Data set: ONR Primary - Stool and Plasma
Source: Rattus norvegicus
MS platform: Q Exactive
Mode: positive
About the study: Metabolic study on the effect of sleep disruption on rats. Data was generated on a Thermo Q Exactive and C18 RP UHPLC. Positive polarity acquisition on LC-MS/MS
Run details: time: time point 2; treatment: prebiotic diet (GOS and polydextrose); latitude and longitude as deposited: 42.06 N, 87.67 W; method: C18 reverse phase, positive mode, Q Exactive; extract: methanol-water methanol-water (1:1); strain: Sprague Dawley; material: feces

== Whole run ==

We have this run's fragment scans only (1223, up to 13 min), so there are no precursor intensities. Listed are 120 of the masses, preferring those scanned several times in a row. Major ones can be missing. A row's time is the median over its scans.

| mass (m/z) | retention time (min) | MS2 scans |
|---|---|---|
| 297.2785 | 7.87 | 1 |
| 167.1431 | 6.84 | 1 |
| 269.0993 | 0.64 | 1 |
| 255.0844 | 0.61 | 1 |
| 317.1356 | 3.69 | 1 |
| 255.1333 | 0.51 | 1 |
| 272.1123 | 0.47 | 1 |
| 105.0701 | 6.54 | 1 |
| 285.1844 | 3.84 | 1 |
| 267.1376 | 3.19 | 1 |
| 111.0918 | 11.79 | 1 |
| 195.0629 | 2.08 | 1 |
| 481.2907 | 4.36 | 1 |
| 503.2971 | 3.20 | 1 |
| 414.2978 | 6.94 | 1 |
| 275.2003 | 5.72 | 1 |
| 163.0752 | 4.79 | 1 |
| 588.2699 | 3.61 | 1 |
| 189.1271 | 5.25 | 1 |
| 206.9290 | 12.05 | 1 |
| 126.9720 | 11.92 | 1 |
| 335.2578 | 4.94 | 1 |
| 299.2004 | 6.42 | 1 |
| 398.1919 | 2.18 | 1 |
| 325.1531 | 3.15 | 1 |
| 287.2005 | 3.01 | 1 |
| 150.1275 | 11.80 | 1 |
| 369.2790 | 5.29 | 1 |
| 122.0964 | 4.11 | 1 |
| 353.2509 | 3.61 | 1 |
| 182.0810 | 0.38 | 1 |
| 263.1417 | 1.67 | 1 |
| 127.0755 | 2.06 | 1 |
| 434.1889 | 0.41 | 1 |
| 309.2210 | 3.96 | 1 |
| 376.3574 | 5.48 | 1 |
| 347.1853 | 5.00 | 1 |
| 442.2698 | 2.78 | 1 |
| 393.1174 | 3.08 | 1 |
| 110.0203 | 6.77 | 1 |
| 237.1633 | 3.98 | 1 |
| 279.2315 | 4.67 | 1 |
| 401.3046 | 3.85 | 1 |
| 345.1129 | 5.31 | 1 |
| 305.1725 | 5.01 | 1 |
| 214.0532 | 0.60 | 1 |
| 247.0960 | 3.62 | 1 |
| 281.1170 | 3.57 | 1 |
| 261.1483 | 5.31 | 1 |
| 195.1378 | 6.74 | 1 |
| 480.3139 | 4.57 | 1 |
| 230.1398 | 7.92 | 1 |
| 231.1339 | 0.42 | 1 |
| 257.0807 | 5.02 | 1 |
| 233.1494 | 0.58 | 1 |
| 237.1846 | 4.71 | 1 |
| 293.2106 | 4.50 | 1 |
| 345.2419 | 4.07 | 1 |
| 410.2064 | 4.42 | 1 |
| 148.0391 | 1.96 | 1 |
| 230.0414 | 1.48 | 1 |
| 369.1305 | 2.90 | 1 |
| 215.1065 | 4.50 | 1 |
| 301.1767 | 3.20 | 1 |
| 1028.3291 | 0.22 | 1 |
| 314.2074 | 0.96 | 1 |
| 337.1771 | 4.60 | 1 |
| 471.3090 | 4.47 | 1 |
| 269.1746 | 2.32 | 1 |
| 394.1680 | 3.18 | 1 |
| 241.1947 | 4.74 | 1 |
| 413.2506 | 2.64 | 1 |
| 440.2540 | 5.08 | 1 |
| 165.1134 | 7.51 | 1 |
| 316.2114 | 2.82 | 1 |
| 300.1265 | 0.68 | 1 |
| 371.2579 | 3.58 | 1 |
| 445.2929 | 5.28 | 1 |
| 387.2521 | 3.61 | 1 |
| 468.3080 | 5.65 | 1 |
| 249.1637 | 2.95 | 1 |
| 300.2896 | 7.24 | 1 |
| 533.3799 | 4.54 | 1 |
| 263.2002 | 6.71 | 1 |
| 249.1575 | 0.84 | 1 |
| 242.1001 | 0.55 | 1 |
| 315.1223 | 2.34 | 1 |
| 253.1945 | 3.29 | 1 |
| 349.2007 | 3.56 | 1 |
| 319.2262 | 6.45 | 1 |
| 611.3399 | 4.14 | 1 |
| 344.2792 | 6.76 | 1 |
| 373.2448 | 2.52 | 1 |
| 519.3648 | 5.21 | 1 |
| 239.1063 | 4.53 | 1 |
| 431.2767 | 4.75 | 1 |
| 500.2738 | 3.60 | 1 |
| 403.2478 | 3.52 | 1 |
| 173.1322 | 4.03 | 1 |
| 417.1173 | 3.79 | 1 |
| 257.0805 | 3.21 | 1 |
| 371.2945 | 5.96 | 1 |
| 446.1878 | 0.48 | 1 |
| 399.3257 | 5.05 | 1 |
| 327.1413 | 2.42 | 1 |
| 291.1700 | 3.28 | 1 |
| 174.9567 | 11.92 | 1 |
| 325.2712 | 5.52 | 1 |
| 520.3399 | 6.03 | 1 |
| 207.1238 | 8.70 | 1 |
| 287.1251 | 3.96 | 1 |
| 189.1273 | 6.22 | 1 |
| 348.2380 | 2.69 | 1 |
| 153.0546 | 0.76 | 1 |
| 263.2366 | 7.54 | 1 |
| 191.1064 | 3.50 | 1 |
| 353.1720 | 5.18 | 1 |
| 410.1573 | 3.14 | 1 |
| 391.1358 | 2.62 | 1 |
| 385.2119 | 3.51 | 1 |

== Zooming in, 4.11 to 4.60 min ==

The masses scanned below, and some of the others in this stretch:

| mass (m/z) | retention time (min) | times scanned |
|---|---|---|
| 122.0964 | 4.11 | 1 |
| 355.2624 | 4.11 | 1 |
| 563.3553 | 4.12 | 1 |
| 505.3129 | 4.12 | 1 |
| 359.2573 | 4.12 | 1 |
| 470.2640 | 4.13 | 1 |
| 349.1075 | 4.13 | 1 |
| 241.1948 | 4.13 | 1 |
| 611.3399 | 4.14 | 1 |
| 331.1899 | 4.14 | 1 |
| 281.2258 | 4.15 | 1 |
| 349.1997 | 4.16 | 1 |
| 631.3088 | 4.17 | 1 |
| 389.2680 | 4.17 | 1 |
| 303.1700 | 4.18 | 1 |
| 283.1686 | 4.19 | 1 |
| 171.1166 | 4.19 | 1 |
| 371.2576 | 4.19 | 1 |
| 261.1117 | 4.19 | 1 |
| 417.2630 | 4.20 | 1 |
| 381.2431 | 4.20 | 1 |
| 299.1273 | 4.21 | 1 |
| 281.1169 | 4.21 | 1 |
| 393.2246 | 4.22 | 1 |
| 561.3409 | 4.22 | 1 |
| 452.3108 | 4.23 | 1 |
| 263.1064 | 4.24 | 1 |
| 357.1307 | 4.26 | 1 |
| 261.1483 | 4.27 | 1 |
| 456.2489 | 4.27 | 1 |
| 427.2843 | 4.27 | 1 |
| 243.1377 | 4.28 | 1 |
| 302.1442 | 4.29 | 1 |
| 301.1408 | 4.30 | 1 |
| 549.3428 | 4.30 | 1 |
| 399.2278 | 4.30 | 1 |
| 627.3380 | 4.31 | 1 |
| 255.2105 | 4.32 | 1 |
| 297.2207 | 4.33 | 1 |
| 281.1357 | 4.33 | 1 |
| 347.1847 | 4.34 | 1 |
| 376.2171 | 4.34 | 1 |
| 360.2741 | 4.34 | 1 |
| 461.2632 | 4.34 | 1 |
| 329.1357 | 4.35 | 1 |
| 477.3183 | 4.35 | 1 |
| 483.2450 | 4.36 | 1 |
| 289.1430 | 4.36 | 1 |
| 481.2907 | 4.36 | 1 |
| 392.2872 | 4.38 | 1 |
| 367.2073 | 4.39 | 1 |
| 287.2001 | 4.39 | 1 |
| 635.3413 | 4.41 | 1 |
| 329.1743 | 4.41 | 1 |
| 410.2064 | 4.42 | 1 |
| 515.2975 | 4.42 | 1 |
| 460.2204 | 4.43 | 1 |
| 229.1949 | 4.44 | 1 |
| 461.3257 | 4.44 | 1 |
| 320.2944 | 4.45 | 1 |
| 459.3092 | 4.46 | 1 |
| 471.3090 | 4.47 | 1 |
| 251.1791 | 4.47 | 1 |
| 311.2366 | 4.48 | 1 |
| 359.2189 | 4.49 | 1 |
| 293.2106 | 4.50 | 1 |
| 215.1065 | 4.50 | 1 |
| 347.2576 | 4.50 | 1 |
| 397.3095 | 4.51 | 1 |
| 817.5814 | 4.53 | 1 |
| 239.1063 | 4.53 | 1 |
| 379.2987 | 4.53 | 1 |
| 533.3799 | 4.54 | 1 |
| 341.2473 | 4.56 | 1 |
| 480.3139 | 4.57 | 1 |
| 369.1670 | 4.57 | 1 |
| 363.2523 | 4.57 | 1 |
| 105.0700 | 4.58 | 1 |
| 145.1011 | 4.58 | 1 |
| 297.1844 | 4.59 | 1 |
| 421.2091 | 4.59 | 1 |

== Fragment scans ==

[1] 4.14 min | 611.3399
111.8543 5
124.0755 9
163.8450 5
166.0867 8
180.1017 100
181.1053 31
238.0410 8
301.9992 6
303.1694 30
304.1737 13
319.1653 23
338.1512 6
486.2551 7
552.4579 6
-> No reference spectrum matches. No confident formula. Fragments with one fitting formula: 166.0867 C9H12NO2+, 124.0755 C7H10NO+.

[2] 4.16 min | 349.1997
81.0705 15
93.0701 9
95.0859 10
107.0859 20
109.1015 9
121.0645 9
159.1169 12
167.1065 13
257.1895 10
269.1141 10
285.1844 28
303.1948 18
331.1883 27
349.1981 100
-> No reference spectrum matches. No confident formula. Mass differences fit CH2O2 to 303.1948, CH2O2 + H2O to 285.1844. Fragments with one fitting formula: 159.1169 C12H15+, 121.0645 C8H9O+, 109.1015 C8H13+, 107.0859 C8H11+, 95.0859 C7H11+, 93.0701 C7H9+, 81.0705 C6H9+.

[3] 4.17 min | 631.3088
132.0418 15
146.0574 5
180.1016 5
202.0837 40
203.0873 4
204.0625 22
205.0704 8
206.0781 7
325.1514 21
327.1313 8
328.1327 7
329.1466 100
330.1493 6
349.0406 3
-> Tentative composition C33H44N4NaO7+. Estimated probability 0.51.
Peak formulas, by exact mass: 328.1327 = C22H18NO2+; 202.0837 = C10H13NNaO2+; 180.1016 = C10H14NO2+; 146.0574 = C7H9NNaO+; 132.0418 = C6H7NNaO+
Ranked candidates for C33H44N4O7 [M+Na]+: CCC1=C(C)C(Cc2[nH]c(Cc3[nH]c(CC4NC(=O)C(C)=C4CCO)c(C)c3CCC(=O)O)c(CCC(=O)O)c2C)NC1=O: 25%; not listed: 75%

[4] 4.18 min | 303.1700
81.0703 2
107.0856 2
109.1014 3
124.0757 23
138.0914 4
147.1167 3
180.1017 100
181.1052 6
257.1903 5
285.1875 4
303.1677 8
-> Tentative composition C17H23N2O3+. Estimated probability 0.53.
Peak formulas, by exact mass: 303.1677 = precursor; 180.1017 = C10H14NO2+ (C7H9NO lost); 124.0757 = C7H10NO+ (C10H13NO2 lost)

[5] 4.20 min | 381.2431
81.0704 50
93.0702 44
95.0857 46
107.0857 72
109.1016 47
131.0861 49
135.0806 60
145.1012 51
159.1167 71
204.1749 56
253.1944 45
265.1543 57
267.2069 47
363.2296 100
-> Ion formula C25H33O3+; adduct and structure open. This scan alone may not settle the call. Estimated probability 0.93.
Peak formulas, by exact mass: 253.1944 = C19H25+ (C6H8O3 lost); 159.1167 = C12H15+; 145.1012 = C11H13+; 135.0806 = C9H11O+; 131.0861 = C10H11+; 109.1016 = C8H13+; 107.0857 = C8H11+; 95.0857 = C7H11+; 93.0702 = C7H9+; 81.0704 = C6H9+
Ranked candidates: CC(CCC(=O)O)C1CCC2C3C(=O)CC4(C)CC(=O)CCC4(C)C3CC(=O)C12C as [M+H-2H2O]+: 5%; COC(=O)CCC(C)C1CCC2C3C(=O)CC4CC(=O)CCC4(C)C3CC(=O)C12C as [M+H-2H2O]+: 3%; CC(=CC=CC(C)=C1C(=O)CC2C1(C)CCC1C(C)(C)C(=O)CCC12C)C(=O)O as [M+H-H2O]+: 3%; COC(=O)CCC(C)C1CCC2C3CC(=O)C4CC(=O)CCC4(C)C3CC(=O)C12C as [M+H-2H2O]+ (in silico): 3%; not listed: 86%

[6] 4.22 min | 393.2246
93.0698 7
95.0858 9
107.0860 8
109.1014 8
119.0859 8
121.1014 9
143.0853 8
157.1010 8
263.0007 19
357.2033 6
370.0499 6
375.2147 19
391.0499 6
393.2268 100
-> Tentative composition C20H34NaO6+. Estimated probability 0.65.
Peak formulas, by exact mass: 393.2268 = precursor; 375.2147 = C20H32NaO5+ (H2O lost); 157.1010 = C12H13+; 143.0853 = C11H11+; 121.1014 = C9H13+; 119.0859 = C9H11+; 109.1014 = C8H13+; 107.0860 = C8H11+; 95.0858 = C7H11+; 93.0698 = C7H9+

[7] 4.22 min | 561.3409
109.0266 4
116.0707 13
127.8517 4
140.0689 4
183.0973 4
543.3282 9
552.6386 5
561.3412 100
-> Tentative composition C30H50NaO8+. This scan alone may not settle the call.

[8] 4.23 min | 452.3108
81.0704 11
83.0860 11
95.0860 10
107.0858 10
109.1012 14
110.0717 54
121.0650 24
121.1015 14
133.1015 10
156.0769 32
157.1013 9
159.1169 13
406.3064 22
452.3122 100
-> Tentative composition C24H42N3O5+. Estimated probability 0.53.
Peak formulas, by exact mass: 452.3122 = precursor; 406.3064 = C23H40N3O3+ (CH2O2 lost); 159.1169 = C12H15+; 157.1013 = C12H13+; 156.0769 = C6H10N3O2+; 133.1015 = C10H13+; 121.1015 = C9H13+; 121.0650 = C8H9O+; 110.0717 = C5H8N3+; 109.1012 = C8H13+; 107.0858 = C8H11+; 95.0860 = C7H11+; 83.0860 = C6H11+; 81.0704 = C6H9+

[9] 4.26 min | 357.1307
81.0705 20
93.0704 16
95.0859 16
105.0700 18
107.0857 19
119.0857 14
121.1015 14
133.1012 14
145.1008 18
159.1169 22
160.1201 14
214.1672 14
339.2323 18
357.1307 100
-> Ion formula C18H22NaO6+; adduct and structure open. Another ion of the same compound would help confirm this. Estimated probability 0.90.
Peak formulas, by exact mass: 357.1307 = precursor; 159.1169 = C12H15+ (C6H7NaO6 lost); 145.1008 = C11H13+; 133.1012 = C10H13+; 121.1015 = C9H13+; 119.0857 = C9H11+; 107.0857 = C8H11+; 105.0700 = C8H9+; 95.0859 = C7H11+; 93.0704 = C7H9+; 81.0705 = C6H9+

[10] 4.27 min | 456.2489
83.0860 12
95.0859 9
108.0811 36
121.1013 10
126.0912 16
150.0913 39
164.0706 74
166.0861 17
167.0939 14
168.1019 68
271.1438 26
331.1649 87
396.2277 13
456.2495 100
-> Tentative composition C25H34N3O5+. Estimated probability 0.69.
Peak formulas, by exact mass: 456.2495 = precursor; 396.2277 = C23H30N3O3+ (C2H4O2 lost); 331.1649 = C18H23N2O4+ (C7H11NO lost); 271.1438 = C16H19N2O2+ (C9H15NO3 lost); 168.1019 = C9H14NO2+; 167.0939 = C9H13NO2+•; 166.0861 = C9H12NO2+; 164.0706 = C9H10NO2+; 150.0913 = C9H12NO+; 126.0912 = C7H12NO+; 121.1013 = C9H13+; 108.0811 = C7H10N+; 95.0859 = C7H11+; 83.0860 = C6H11+

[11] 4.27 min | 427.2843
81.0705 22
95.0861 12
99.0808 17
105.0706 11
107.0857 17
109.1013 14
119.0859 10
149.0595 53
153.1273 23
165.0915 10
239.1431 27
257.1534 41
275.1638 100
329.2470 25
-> Tentative composition C27H39O4+. Estimated probability 0.87.
Peak formulas, by exact mass: 329.2470 = C22H33O2+ (C5H6O2 lost); 275.1638 = C17H23O3+ (C10H16O lost); 257.1534 = C17H21O2+ (C10H18O2 lost); 239.1431 = C17H19O+ (C10H20O3 lost); 165.0915 = C10H13O2+; 153.1273 = C10H17O+; 149.0595 = C9H9O2+; 119.0859 = C9H11+; 109.1013 = C8H13+; 107.0857 = C8H11+; 105.0706 = C8H9+; 99.0808 = C6H11O+; 95.0861 = C7H11+; 81.0705 = C6H9+

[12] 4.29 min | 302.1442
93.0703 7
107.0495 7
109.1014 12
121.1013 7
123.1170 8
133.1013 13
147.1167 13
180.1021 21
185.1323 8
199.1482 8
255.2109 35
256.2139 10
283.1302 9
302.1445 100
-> Likely formula C16H22O4 ([M+Na]+, ion C16H22NaO4+). What was isolated is the M+1 isotope of that ion. Estimated probability 0.72.

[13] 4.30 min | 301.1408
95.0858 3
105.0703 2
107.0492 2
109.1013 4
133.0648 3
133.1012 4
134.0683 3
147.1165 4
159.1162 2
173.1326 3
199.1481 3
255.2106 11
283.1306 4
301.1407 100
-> Likely formula C16H22O4 ([M+Na]+, ion C16H22NaO4+). Estimated probability 0.80.
Peak formulas, by exact mass: 301.1407 = precursor; 283.1306 = C16H20NaO3+ (H2O lost); 199.1481 = C15H19+ (CH3NaO4 lost); 173.1326 = C13H17+ (C3H5NaO4 lost); 159.1162 = C12H15+ (C4H7NaO4 lost); 147.1165 = C11H15+ (C5H7NaO4 lost); 133.1012 = C10H13+ (C6H9NaO4 lost); 133.0648 = C9H9O+ (C7H13NaO3 lost); 109.1013 = C8H13+ (C8H9NaO4 lost); 107.0492 = C7H7O+ (C9H15NaO3 lost); 105.0703 = C8H9+ (C8H13NaO4 lost); 95.0858 = C7H11+

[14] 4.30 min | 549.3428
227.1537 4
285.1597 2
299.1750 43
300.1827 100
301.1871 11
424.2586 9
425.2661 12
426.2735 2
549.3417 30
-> Likely formula C32H44N4O4 ([M+H]+, ion C32H45N4O4+). This scan alone may not settle the call. Estimated probability 0.88.
Peak formulas, by exact mass: 549.3417 = precursor; 424.2586 = C25H34N3O3+ (C7H11NO lost); 300.1827 = C18H24N2O2+•; 299.1750 = C18H23N2O2+

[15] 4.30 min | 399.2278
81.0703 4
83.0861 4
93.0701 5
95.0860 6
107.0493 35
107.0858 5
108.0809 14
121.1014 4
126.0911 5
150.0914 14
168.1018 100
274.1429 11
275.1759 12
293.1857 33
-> Likely formula C23H30N2O4 ([M+H]+, ion C23H31N2O4+). Estimated probability 0.82.
Peak formulas, by exact mass: 293.1857 = C16H25N2O3+ (C7H6O lost); 275.1759 = C16H23N2O2+ (C7H8O2 lost); 168.1018 = C9H14NO2+; 150.0914 = C9H12NO+; 126.0911 = C7H12NO+; 121.1014 = C9H13+; 108.0809 = C7H10N+; 107.0858 = C8H11+; 107.0493 = C7H7O+; 95.0860 = C7H11+; 93.0701 = C7H9+; 83.0861 = C6H11+; 81.0703 = C6H9+

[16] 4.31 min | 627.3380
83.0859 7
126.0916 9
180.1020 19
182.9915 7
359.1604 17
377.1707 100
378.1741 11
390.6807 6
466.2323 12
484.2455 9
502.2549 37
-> Tentative composition C33H47N4O8+. Estimated probability 0.63.
Peak formulas, by exact mass: 502.2549 = C26H36N3O7+ (C7H11NO lost); 484.2455 = C26H34N3O6+ (C7H13NO2 lost); 466.2323 = C23H34N2O8+•; 377.1707 = C19H25N2O6+; 359.1604 = C19H23N2O5+; 180.1020 = C10H14NO2+; 126.0916 = C7H12NO+; 83.0859 = C6H11+

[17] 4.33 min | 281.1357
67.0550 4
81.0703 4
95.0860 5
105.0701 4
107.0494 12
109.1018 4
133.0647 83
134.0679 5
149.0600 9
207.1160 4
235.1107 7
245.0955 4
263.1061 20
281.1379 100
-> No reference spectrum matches. No confident formula. Fragments with one fitting formula: 109.1018 C8H13+, 105.0701 C8H9+, 95.0860 C7H11+.

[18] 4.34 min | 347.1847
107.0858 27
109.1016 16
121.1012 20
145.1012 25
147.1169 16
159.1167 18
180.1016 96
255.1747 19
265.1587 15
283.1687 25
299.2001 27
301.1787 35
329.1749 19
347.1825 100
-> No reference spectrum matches. No confident formula. Mass differences fit H2O to 329.1749, CH2O2 to 301.1787, CH2O2 + H2O to 283.1687. Fragments with one fitting formula: 159.1167 C12H15+, 147.1169 C11H15+, 145.1012 C11H13+, 121.1012 C9H13+, 109.1016 C8H13+, 107.0858 C8H11+.

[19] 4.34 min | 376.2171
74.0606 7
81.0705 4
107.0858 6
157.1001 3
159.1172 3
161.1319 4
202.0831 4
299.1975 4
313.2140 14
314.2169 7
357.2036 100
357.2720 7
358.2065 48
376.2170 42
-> Likely formula C20H32O5 ([M+Na]+, ion C20H32NaO5+). What was isolated is the M+1 isotope of that ion. Estimated probability 0.73.

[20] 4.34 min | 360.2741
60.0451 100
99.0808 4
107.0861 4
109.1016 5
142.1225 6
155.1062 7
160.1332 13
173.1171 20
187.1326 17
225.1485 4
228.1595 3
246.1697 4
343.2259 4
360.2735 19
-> Likely formula C19H37NO5 ([M+H]+, ion C19H38NO5+). Estimated probability 0.85.
Peak formulas, by exact mass: 360.2735 = precursor; 187.1326 = C10H19O3+ (C9H19NO2 lost); 173.1171 = C9H17O3+ (C10H21NO2 lost); 160.1332 = C8H18NO2+; 155.1062 = C9H15O2+; 142.1225 = C8H16NO+; 109.1016 = C8H13+; 60.0451 = C2H6NO+

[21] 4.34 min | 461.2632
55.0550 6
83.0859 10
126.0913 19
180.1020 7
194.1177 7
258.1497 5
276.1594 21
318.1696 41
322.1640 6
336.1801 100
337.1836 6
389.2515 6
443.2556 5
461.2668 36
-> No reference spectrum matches. Ranked ion formulas (unconfirmed): C25H37N2O6+, score 0.22. Fragments with one fitting formula: 126.0913 C7H12NO+, 83.0859 C6H11+.

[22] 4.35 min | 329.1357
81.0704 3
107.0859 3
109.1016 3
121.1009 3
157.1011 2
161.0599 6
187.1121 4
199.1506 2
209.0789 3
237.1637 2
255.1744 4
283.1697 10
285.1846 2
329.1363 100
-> Tentative composition C17H22NaO5+. Estimated probability 0.80.
Peak formulas, by exact mass: 329.1363 = precursor; 209.0789 = C9H14NaO4+ (C8H8O lost); 187.1121 = C13H15O+ (C4H7NaO4 lost); 161.0599 = C10H9O2+ (C7H13NaO3 lost); 157.1011 = C12H13+ (C5H9NaO5 lost); 121.1009 = C9H13+; 109.1016 = C8H13+; 107.0859 = C8H11+; 81.0704 = C6H9+

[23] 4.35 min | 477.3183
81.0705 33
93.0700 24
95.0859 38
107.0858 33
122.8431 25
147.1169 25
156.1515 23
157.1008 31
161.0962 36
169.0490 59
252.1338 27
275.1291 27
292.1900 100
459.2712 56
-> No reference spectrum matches. No confident formula. Fragments with one fitting formula: 157.1008 C12H13+, 147.1169 C11H15+, 107.0858 C8H11+, 95.0859 C7H11+, 93.0700 C7H9+, 81.0705 C6H9+.

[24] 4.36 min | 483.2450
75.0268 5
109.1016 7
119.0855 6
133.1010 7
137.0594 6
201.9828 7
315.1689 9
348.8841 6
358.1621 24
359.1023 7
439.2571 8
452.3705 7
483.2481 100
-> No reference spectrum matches. Ranked ion formulas (unconfirmed): C22H35N4O8+, score 0.11. Mass differences fit CO2 to 439.2571. Fragments with one fitting formula: 133.1010 C10H13+, 119.0855 C9H11+, 109.1016 C8H13+.

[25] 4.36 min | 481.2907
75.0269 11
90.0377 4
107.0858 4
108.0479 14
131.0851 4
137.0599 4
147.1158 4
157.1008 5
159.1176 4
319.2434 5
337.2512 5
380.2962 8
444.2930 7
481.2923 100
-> Tentative composition C28H42NaO5+. Another ion of the same compound would help confirm this.

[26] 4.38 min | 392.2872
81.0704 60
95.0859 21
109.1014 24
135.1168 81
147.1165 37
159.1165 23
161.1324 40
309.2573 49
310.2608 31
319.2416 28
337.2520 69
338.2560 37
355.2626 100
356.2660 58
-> Likely 12-Ketolithocholic acid, CC(CCC(=O)O)C1CCC2C3CCC4CC(O)CCC4(C)C3CC(=O)C12C or a close isomer (C24H38O4, [M+H]+). What was isolated is the M+1 isotope of that ion. Estimated probability 0.78.

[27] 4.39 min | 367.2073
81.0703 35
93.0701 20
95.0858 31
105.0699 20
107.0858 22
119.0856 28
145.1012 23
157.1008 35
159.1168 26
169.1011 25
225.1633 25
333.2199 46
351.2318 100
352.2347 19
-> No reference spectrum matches. No confident formula. Mass differences fit H2S to 333.2199. Fragments with one fitting formula: 169.1011 C13H13+, 159.1168 C12H15+, 157.1008 C12H13+, 145.1012 C11H13+, 119.0856 C9H11+, 107.0858 C8H11+, 105.0699 C8H9+, 95.0858 C7H11+, 93.0701 C7H9+, 81.0703 C6H9+.

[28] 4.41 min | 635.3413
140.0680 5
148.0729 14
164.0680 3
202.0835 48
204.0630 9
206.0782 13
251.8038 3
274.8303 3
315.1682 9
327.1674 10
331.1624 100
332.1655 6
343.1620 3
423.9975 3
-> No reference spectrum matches. Ranked ion formulas (unconfirmed): C33H48N4NaO7+, score 0.09.

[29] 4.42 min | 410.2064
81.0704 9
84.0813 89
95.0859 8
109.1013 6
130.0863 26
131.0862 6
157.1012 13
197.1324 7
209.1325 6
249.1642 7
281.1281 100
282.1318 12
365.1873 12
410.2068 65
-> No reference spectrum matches. Ranked ion formulas (unconfirmed): C23H28N3O4+, score 0.14. Fragments with one fitting formula: 157.1012 C12H13+, 131.0862 C10H11+, 130.0863 C6H12NO2+, 109.1013 C8H13+, 95.0859 C7H11+, 84.0813 C5H10N+, 81.0704 C6H9+.

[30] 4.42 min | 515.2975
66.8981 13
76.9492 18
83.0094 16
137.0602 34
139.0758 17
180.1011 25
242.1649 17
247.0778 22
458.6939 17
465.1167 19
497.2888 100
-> Tentative composition C28H44NaO7+. Estimated probability 0.55.
Peak formulas, by exact mass: 497.2888 = C28H42NaO6+ (H2O lost); 242.1649 = C15H23NaO+•; 139.0758 = C8H11O2+; 137.0602 = C8H9O2+

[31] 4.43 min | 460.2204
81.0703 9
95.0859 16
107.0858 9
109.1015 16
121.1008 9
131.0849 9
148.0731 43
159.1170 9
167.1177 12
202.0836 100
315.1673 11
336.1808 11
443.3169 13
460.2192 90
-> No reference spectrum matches. Ranked ion formulas (unconfirmed): C25H31N3NaO4+, score 0.10. Fragments with one fitting formula: 167.1177 C9H15N2O+, 159.1170 C12H15+, 121.1008 C9H13+, 109.1015 C8H13+, 107.0858 C8H11+, 95.0859 C7H11+, 81.0703 C6H9+.

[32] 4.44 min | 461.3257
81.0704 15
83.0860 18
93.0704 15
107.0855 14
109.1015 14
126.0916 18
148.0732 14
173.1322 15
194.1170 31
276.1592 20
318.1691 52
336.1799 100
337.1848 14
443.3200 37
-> Tentative composition C28H45O5+.

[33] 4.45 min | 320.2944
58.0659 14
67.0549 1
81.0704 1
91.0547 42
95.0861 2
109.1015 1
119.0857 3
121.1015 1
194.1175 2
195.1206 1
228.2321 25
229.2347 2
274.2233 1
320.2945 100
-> Likely formula C21H38NO ([M]+, ion C21H38NO+). Estimated probability 0.91. Class: Benzene and substituted derivatives.
Peak formulas, by exact mass: 320.2945 = precursor; 228.2321 = C14H30NO+ (C7H8 lost); 119.0857 = C9H11+; 91.0547 = C7H7+; 58.0659 = C3H8N+
Ranked candidates for C21H38NO [M]+: benzyl-(12-hydroxydodecyl)-dimethylazanium, C[N+](C)(CCCCCCCCCCCCO)Cc1ccccc1: 49%; benzyl-(11-hydroxydodecyl)-dimethylazanium, CC(O)CCCCCCCCCC[N+](C)(C)Cc1ccccc1: 8%; benzyl-(2-hydroxydodecyl)-dimethylazanium, CCCCCCCCCCC(O)C[N+](C)(C)Cc1ccccc1: 5%; not listed: 38%

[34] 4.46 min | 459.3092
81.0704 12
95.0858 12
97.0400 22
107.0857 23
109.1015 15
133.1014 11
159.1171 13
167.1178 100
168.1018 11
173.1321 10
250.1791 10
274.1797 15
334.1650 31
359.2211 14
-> Tentative composition C28H43O5+. This scan alone may not settle the call.

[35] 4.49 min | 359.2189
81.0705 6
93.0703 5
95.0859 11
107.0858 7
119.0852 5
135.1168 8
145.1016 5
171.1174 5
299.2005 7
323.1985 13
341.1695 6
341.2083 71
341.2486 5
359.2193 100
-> Likely formula C20H32O4 ([M+Na]+, ion C20H32NaO4+). Estimated probability 0.99.
Peak formulas, by exact mass: 359.2193 = precursor; 341.2083 = C20H30NaO3+ (H2O lost); 299.2005 = C20H27O2+; 171.1174 = C13H15+; 145.1016 = C11H13+; 135.1168 = C10H15+; 119.0852 = C9H11+; 107.0858 = C8H11+; 95.0859 = C7H11+; 93.0703 = C7H9+; 81.0705 = C6H9+
Ranked candidates for C20H32O4 [M+Na]+: PGB1, CCCCCC(O)C=CC1=C(CCCCCCC(=O)O)C(=O)CC1: 31%; CC(C)=CCCC(=CCCC(C)=CCCC(=CCO)CO)C(=O)O: 7%; CC(C)C1CC2C3(C)CC4(O)OC(C5C(C)CCC53O)C2(O)C14C: 4%; not listed: 58%

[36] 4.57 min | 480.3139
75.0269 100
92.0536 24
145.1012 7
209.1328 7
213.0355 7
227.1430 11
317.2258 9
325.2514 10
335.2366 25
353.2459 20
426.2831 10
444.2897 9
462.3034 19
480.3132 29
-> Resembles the [M+H]+ spectrum of a known compound (CSCCNC1CCC2(C)C(C1)CC(O)C1C2CC(O)C2(C)C(C(C)CCC(=O)O)CCC12, m/z 482.3299); the precursor differs by -H2. Likely C27H45NO4S, observed as [M+H]+. The scaffold is a hypothesis.
Peak formulas, by exact mass: 480.3132 = precursor; 462.3034 = C27H44NO3S+ (H2O lost); 335.2366 = C24H31O+; 317.2258 = C24H29+; 227.1430 = C16H19O+; 209.1328 = C16H17+; 145.1012 = C11H13+; 92.0536 = C3H10NS+; 75.0269 = C3H7S+

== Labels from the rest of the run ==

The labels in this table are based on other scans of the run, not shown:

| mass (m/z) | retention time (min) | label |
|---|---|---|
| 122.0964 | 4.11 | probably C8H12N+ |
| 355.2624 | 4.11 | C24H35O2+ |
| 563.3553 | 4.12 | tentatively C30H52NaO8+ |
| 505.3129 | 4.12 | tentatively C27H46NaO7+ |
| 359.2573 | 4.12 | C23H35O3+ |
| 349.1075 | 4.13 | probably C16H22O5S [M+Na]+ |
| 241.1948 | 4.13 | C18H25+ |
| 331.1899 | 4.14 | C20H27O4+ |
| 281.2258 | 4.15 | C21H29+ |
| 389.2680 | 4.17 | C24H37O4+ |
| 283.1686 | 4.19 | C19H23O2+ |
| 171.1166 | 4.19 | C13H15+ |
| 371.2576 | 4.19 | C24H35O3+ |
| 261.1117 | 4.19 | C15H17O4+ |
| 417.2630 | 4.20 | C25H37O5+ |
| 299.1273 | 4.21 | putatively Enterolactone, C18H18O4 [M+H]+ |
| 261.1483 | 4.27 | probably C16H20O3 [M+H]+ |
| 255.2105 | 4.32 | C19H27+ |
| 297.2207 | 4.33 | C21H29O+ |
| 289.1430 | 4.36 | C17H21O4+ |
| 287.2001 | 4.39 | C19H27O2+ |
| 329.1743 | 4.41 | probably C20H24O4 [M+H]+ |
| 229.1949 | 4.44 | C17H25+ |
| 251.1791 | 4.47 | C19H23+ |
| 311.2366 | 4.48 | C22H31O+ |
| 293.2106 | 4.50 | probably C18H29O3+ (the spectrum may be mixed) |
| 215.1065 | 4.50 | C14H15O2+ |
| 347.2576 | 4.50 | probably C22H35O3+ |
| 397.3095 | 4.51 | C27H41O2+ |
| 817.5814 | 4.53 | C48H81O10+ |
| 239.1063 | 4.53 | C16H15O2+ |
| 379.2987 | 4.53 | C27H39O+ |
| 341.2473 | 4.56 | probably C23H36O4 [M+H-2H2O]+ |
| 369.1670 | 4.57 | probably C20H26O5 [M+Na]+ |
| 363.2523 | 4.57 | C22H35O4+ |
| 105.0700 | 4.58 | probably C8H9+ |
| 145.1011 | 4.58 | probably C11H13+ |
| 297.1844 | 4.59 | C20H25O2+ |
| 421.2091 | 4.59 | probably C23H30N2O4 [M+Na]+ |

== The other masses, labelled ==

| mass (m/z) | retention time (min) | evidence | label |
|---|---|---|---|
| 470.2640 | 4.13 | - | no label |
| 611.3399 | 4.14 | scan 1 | no label |
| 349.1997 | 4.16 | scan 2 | no label |
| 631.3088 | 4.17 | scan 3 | tentatively C33H44N4NaO7+ |
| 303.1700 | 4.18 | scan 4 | tentatively C17H23N2O3+ |
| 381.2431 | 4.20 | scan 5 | probably C25H33O3+ |
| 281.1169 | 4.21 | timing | probably [M+H-H2O]+ of the molecule that gives 299.1273 (putatively Enterolactone) |
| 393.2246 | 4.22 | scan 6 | tentatively C20H34NaO6+ |
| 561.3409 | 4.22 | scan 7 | tentatively C30H50NaO8+ |
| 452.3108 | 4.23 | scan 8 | tentatively C24H42N3O5+ |
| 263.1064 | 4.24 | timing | probably [M+H-2H2O]+ of the molecule that gives 299.1273 (putatively Enterolactone) |
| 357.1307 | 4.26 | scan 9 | probably C18H22NaO6+ |
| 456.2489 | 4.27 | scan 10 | tentatively C25H34N3O5+ |
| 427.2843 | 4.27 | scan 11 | tentatively C27H39O4+ |
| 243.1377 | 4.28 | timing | probably [M+H-H2O]+ of the molecule that gives 261.1483 (C16H20O3) |
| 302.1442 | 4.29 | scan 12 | perhaps an isotope peak of C16H22NaO4+ |
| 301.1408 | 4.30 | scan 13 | probably C16H22O4 [M+Na]+ |
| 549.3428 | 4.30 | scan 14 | probably C32H44N4O4 [M+H]+ |
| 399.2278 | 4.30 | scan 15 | probably C23H30N2O4 [M+H]+ |
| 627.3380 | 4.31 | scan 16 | tentatively C33H47N4O8+ |
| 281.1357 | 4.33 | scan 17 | no label |
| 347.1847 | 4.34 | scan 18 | no label |
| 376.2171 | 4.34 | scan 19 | perhaps an isotope peak of C20H32NaO5+ |
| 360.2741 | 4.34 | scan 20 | probably C19H37NO5 [M+H]+ |
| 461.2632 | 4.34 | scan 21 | no label |
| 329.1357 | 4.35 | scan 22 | tentatively C17H22NaO5+ |
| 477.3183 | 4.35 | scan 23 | no label |
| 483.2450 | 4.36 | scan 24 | no label |
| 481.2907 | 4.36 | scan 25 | tentatively C28H42NaO5+ |
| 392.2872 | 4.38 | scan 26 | perhaps an isotope peak of C24H39O4+ |
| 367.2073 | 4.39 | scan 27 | no label |
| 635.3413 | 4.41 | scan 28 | no label |
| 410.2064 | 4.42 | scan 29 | no label |
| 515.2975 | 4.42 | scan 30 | tentatively C28H44NaO7+ |
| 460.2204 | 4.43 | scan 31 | no label |
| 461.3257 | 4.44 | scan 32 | tentatively C28H45O5+ |
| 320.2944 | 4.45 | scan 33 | probably C21H38NO [M]+ |
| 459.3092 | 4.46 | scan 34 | tentatively C28H43O5+ |
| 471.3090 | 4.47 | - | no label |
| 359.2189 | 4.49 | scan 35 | probably C20H32O4 [M+Na]+ |
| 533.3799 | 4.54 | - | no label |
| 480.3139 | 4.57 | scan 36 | probably C27H45NO4S [M+H]+ |

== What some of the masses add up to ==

- At 4.21 min, 3 masses probably come from one molecule, putatively Enterolactone (C18H18O4): 299.1273 [M+H]+, 281.1169 [M+H-H2O]+ and 263.1064 [M+H-2H2O]+.
- At 4.27 min, 2 masses probably come from one molecule, C16H20O3: 261.1483 [M+H]+ and 243.1377 [M+H-H2O]+.